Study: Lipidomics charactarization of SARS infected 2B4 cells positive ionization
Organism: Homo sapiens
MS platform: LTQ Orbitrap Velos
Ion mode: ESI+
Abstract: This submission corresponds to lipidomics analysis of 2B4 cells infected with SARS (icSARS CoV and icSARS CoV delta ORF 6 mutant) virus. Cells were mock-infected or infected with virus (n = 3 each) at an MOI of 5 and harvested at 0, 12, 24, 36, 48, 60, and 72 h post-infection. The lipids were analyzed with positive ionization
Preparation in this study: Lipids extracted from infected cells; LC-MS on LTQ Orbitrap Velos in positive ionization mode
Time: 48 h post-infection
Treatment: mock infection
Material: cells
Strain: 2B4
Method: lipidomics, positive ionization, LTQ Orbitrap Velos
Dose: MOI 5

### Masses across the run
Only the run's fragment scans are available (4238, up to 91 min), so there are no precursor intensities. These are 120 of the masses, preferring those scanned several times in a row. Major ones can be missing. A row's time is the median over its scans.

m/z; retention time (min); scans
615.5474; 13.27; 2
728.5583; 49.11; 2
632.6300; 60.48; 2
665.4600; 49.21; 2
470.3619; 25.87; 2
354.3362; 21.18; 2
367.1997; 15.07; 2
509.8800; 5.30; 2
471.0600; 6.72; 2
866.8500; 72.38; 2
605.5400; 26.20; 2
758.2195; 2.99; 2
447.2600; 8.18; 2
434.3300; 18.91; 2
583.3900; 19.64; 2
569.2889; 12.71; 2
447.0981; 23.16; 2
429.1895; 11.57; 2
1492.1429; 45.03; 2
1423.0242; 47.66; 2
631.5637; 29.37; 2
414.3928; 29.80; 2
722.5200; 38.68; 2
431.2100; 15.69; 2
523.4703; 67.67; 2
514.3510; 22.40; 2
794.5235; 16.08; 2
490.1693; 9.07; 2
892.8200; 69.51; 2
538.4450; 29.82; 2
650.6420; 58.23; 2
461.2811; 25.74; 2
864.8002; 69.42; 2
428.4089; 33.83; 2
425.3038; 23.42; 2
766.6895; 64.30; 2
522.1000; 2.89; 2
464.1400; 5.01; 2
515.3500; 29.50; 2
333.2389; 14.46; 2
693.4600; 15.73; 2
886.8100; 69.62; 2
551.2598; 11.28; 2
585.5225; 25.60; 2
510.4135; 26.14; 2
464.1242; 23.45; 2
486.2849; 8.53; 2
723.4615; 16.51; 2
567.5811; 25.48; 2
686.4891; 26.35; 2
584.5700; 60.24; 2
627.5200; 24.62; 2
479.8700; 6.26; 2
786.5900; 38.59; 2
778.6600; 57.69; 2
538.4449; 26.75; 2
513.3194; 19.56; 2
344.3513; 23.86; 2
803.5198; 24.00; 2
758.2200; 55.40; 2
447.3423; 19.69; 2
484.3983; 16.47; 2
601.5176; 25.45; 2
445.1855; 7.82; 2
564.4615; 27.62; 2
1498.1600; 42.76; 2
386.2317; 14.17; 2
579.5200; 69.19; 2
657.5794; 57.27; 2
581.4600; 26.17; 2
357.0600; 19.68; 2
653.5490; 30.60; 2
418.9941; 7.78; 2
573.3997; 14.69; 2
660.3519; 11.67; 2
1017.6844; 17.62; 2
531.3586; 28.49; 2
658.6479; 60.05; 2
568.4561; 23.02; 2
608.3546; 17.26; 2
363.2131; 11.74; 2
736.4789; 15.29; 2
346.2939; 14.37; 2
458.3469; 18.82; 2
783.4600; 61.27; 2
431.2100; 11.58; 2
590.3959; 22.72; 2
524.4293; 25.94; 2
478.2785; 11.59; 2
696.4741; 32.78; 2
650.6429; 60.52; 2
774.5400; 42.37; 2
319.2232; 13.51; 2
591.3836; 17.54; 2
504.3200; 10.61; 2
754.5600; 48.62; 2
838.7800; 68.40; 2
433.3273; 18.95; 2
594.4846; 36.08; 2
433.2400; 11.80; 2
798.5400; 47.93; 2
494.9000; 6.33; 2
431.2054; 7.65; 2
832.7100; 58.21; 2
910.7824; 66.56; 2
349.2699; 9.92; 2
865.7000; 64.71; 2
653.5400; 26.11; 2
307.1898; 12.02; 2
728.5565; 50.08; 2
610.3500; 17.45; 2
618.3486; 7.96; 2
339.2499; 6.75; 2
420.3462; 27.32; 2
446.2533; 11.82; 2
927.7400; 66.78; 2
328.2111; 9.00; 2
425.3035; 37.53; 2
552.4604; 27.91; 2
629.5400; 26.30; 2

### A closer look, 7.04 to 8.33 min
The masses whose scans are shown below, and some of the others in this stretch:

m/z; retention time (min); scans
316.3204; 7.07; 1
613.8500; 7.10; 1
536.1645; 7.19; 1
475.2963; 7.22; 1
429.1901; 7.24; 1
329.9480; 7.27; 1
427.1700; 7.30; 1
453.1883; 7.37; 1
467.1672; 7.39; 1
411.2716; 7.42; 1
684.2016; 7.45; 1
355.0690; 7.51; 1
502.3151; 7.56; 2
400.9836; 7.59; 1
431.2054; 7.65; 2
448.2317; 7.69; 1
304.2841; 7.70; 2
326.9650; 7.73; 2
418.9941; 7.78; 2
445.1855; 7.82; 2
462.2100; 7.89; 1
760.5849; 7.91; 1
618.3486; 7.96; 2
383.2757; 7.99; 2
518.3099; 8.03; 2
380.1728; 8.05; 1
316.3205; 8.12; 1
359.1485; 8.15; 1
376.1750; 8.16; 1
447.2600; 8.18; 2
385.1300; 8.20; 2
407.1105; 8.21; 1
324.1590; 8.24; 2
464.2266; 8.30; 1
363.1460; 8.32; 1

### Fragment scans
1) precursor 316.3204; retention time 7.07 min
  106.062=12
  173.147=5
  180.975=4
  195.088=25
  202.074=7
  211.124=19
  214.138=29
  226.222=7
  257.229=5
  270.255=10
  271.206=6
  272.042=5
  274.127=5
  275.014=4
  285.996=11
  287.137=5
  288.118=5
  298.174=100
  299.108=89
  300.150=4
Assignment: Best ion formula, uncertain: C19H42NO2+. Some main peaks are unassigned, so the spectrum may be mixed.

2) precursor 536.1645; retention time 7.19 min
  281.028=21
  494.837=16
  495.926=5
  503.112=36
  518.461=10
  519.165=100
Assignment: Reads as siloxane background ion. A better scan would help confirm this.

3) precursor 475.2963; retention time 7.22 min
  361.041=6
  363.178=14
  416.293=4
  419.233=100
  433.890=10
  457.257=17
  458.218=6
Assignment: Best ion formula, uncertain: C28H44O4P+. A better scan would help confirm this.
Fragment ions: m/z 419.233 C24H36O4P+ (loss of C4H8)
Structure candidates for C28H43O4P [M+H]+, most likely first: 15% CC(C)(C)CC(C)(C)c1ccc(OP(=O)(O)Oc2ccc(C(C)(C)CC(C)(C)C)cc2)cc1 | 7% bis(2,4-ditert-butylphenyl) hydrogen phosphate, CC(C)(C)c1ccc(OP(=O)(O)Oc2ccc(C(C)(C)C)cc2C(C)(C)C)c(C(C)(C)C)c1 | 3% bis(4-octylphenyl) hydrogen phosphate, CCCCCCCCc1ccc(OP(=O)(O)Oc2ccc(CCCCCCCC)cc2)cc1 | 75% none of these

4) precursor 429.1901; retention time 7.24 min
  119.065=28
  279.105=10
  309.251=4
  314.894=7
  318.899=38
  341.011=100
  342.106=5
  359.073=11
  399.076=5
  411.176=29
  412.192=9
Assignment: Reads as metal adduct ion. A better scan would help confirm this.

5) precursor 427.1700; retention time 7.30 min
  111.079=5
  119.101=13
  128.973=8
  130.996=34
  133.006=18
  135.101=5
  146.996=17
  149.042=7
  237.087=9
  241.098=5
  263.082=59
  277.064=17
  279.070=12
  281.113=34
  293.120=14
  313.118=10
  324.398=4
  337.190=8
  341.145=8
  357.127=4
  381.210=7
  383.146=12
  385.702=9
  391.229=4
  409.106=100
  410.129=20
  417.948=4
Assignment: Best ion formula, uncertain: C22H28NaO7+. A better scan would help confirm this.

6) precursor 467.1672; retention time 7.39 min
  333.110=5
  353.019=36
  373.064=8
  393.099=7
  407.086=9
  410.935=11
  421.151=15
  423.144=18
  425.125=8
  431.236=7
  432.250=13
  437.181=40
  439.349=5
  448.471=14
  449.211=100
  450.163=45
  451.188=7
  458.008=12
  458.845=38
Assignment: Best ion formula, uncertain: C24H28NaO8+. A better scan would help confirm this. Some main peaks are unassigned, so the spectrum may be mixed.

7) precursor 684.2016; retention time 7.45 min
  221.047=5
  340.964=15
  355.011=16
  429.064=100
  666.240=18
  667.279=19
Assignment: Reads as siloxane background ion. A better scan would help confirm this.

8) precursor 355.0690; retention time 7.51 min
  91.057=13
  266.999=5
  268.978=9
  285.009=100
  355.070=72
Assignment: Reads as siloxane background ion.

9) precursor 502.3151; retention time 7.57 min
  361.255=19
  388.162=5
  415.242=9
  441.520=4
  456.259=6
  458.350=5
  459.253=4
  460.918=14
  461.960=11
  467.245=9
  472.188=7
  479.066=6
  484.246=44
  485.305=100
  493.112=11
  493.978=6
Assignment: Best ion formula, uncertain: C29H44NO6+. A better scan would help confirm this. Some main peaks are unassigned, so the spectrum may be mixed.

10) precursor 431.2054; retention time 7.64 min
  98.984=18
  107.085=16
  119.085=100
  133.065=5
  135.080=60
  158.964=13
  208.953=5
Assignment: The ion is C24H31O7+.
Fragment ions: m/z 135.080 C9H11O+ | m/z 133.065 C9H9O+ | m/z 119.085 C9H11+ | m/z 107.085 C8H11+

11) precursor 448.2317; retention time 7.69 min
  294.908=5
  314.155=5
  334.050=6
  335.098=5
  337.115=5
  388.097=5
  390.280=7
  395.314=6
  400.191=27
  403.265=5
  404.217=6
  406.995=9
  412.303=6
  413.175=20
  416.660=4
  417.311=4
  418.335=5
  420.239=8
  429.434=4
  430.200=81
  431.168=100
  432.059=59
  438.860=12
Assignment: Best ion formula, uncertain: C24H34NO7+. Another ion of the same compound would help confirm this. Some main peaks are unassigned, so the spectrum may be mixed.

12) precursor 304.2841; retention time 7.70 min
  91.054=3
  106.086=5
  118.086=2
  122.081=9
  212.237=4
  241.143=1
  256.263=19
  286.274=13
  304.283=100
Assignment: Tentatively N,N-bis(2-hydroxyethyl)tridecan-1-amine oxide, CCCCCCCCCCCCC[N+]([O-])(CCO)CCO or a related isomer (C17H37NO3, [M+H]+).
Fragment ions: m/z 304.283 precursor | m/z 286.274 C17H36NO2+ (loss of H2O) | m/z 256.263 C16H34NO+ (loss of CH4O2) | m/z 212.237 C14H30N+ (loss of C3H8O3) | m/z 122.081 C4H12NO3+ (loss of C13H26) | m/z 118.086 C5H12NO2+ (loss of C12H26O) | m/z 106.086 C4H12NO2+ (loss of C13H26O) | m/z 91.054 C7H7+
Structure candidates for C17H37NO3 [M+H]+, most likely first: 38% N,N-bis(2-hydroxyethyl)tridecan-1-amine oxide, CCCCCCCCCCCCC[N+]([O-])(CCO)CCO | 62% none of these

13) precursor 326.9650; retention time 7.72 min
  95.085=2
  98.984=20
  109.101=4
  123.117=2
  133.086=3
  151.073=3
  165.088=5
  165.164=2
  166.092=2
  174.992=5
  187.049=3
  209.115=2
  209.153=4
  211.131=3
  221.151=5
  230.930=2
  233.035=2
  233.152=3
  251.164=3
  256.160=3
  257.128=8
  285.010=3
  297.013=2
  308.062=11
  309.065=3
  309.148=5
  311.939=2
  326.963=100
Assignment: Small ions: 123.117 C9H15+, 109.101 C8H13+, 95.085 C7H11+.

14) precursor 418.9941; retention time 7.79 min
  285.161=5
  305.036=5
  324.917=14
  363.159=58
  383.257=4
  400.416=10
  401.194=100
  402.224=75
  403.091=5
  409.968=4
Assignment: Reads as inorganic or metal-containing ion. A better scan would help confirm this.

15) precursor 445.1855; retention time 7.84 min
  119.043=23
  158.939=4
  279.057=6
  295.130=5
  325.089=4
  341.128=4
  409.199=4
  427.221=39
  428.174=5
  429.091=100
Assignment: The ion is C24H29O8+. A better scan would help confirm this. Some main peaks are unassigned, so the spectrum may be mixed.

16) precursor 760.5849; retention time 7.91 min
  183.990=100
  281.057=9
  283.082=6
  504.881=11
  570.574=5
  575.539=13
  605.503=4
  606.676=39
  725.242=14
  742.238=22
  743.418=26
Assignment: Best ion formula, uncertain: C42H83NO8P+. A better scan would help confirm this. Some main peaks are unassigned, so the spectrum may be mixed.

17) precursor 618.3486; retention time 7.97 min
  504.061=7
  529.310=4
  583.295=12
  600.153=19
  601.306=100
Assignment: The ion is C30H52NO12+. A better scan would help confirm this.

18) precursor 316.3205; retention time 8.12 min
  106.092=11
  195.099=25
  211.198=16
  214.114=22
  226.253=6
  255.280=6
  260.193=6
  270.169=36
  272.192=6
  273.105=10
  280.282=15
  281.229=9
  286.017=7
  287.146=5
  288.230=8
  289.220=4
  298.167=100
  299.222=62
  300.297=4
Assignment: Best ion formula, uncertain: C19H42NO2+. Some main peaks are unassigned, so the spectrum may be mixed.

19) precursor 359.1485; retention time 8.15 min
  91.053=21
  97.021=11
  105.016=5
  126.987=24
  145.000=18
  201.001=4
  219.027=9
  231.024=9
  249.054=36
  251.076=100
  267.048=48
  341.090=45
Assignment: Best ion formula, uncertain: C20H23O6+. A better scan would help confirm this. Some main peaks are unassigned, so the spectrum may be mixed.

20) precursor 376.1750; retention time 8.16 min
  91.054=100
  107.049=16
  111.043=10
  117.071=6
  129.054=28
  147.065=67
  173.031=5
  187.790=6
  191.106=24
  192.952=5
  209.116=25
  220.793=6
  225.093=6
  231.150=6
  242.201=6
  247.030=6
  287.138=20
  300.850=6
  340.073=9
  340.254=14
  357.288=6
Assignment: Ion C20H26NO6+, likely [M+NH4]+ of C20H22O6; structure open.
Fragment ions: m/z 209.116 C12H17O3+ (loss of C8H9NO3) | m/z 191.106 C12H15O2+ (loss of C8H11NO4) | m/z 147.065 C6H11O4+ | m/z 129.054 C6H9O3+ | m/z 111.043 C6H7O2+ | m/z 107.049 C7H7O+ | m/z 91.054 C7H7+
Structure candidates for C20H22O6 [M+NH4]+, most likely first: 13% OCC(O)C1OC(c2ccccc2)OC2COC(c3ccccc3)OC21 | 8% OC1COC(c2ccccc2)OC1C(O)C1COC(c2ccccc2)O1 | 8% OCC1OC(c2ccccc2)OC2C(CO)OC(c3ccccc3)OC12 | 7% OC(C1COC(c2ccccc2)O1)C(O)C1COC(c2ccccc2)O1 | 5% OC1COC(c2ccccc2)OC(C2COC(c3ccccc3)O2)C1O | 59% none of these

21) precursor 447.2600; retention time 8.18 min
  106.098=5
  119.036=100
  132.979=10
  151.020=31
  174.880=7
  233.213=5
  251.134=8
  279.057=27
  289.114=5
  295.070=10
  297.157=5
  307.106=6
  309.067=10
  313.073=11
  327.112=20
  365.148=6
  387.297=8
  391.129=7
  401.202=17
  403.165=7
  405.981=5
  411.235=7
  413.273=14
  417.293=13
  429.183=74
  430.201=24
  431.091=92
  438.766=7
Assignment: Losses from the precursor: H2S to 413.273. Small ions: 106.098 C3H12N3O+.

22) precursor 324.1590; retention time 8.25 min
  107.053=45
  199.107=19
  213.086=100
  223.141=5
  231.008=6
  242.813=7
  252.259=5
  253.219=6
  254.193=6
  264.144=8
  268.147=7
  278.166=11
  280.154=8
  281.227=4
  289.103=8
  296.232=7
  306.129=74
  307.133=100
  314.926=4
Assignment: Best ion formula, uncertain: C20H22NO3+. Some main peaks are unassigned, so the spectrum may be mixed.

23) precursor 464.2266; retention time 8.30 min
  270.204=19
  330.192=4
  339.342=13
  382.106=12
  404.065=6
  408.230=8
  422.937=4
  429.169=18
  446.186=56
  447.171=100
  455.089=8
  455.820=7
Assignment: Best ion formula, uncertain: C24H34NO8+. A better scan would help confirm this. Some main peaks are unassigned, so the spectrum may be mixed.

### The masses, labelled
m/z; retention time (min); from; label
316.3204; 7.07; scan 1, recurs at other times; tentatively C19H42NO2+ (the spectrum may be mixed) (perhaps background, or a peak's tail)
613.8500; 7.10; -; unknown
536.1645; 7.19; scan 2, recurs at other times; probably a siloxane background ion (perhaps background, or a peak's tail)
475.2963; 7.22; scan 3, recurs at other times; tentatively C28H44O4P+ (perhaps background, or a peak's tail)
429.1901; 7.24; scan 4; probably a metal adduct ion
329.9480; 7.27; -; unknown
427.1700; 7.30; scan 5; tentatively C22H28NaO7+
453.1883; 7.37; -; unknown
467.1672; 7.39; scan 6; tentatively C24H28NaO8+ (the spectrum may be mixed)
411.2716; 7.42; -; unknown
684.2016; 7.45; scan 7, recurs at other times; probably a siloxane background ion (perhaps background, or a peak's tail)
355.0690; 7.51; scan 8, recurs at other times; probably a siloxane background ion (perhaps background, or a peak's tail)
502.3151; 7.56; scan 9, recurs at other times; tentatively C29H44NO6+ (the spectrum may be mixed) (perhaps background, or a peak's tail)
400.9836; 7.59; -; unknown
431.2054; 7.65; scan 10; C24H31O7+
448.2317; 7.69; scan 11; tentatively C24H34NO7+ (the spectrum may be mixed)
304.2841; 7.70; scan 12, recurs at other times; tentatively N,N-bis(2-hydroxyethyl)tridecan-1-amine oxide or an isomer, C17H37NO3 [M+H]+, usually a lab contaminant (perhaps background, or a peak's tail)
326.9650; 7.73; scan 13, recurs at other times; unknown (perhaps background, or a peak's tail)
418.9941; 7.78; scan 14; probably an inorganic or metal-containing ion
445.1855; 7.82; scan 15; probably C24H29O8+ (the spectrum may be mixed)
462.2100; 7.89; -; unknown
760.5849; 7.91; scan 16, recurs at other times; tentatively C42H83NO8P+ (the spectrum may be mixed) (perhaps background, or a peak's tail)
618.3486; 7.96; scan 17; probably C30H52NO12+
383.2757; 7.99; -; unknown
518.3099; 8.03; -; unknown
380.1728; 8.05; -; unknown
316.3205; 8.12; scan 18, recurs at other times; tentatively C19H42NO2+ (the spectrum may be mixed) (perhaps background, or a peak's tail)
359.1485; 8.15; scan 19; tentatively C20H23O6+ (the spectrum may be mixed)
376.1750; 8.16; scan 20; probably C20H22O6 [M+NH4]+
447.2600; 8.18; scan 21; unknown
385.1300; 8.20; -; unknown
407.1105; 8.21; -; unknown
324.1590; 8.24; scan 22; tentatively C20H22NO3+ (the spectrum may be mixed)
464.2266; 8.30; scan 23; tentatively C24H34NO8+ (the spectrum may be mixed)
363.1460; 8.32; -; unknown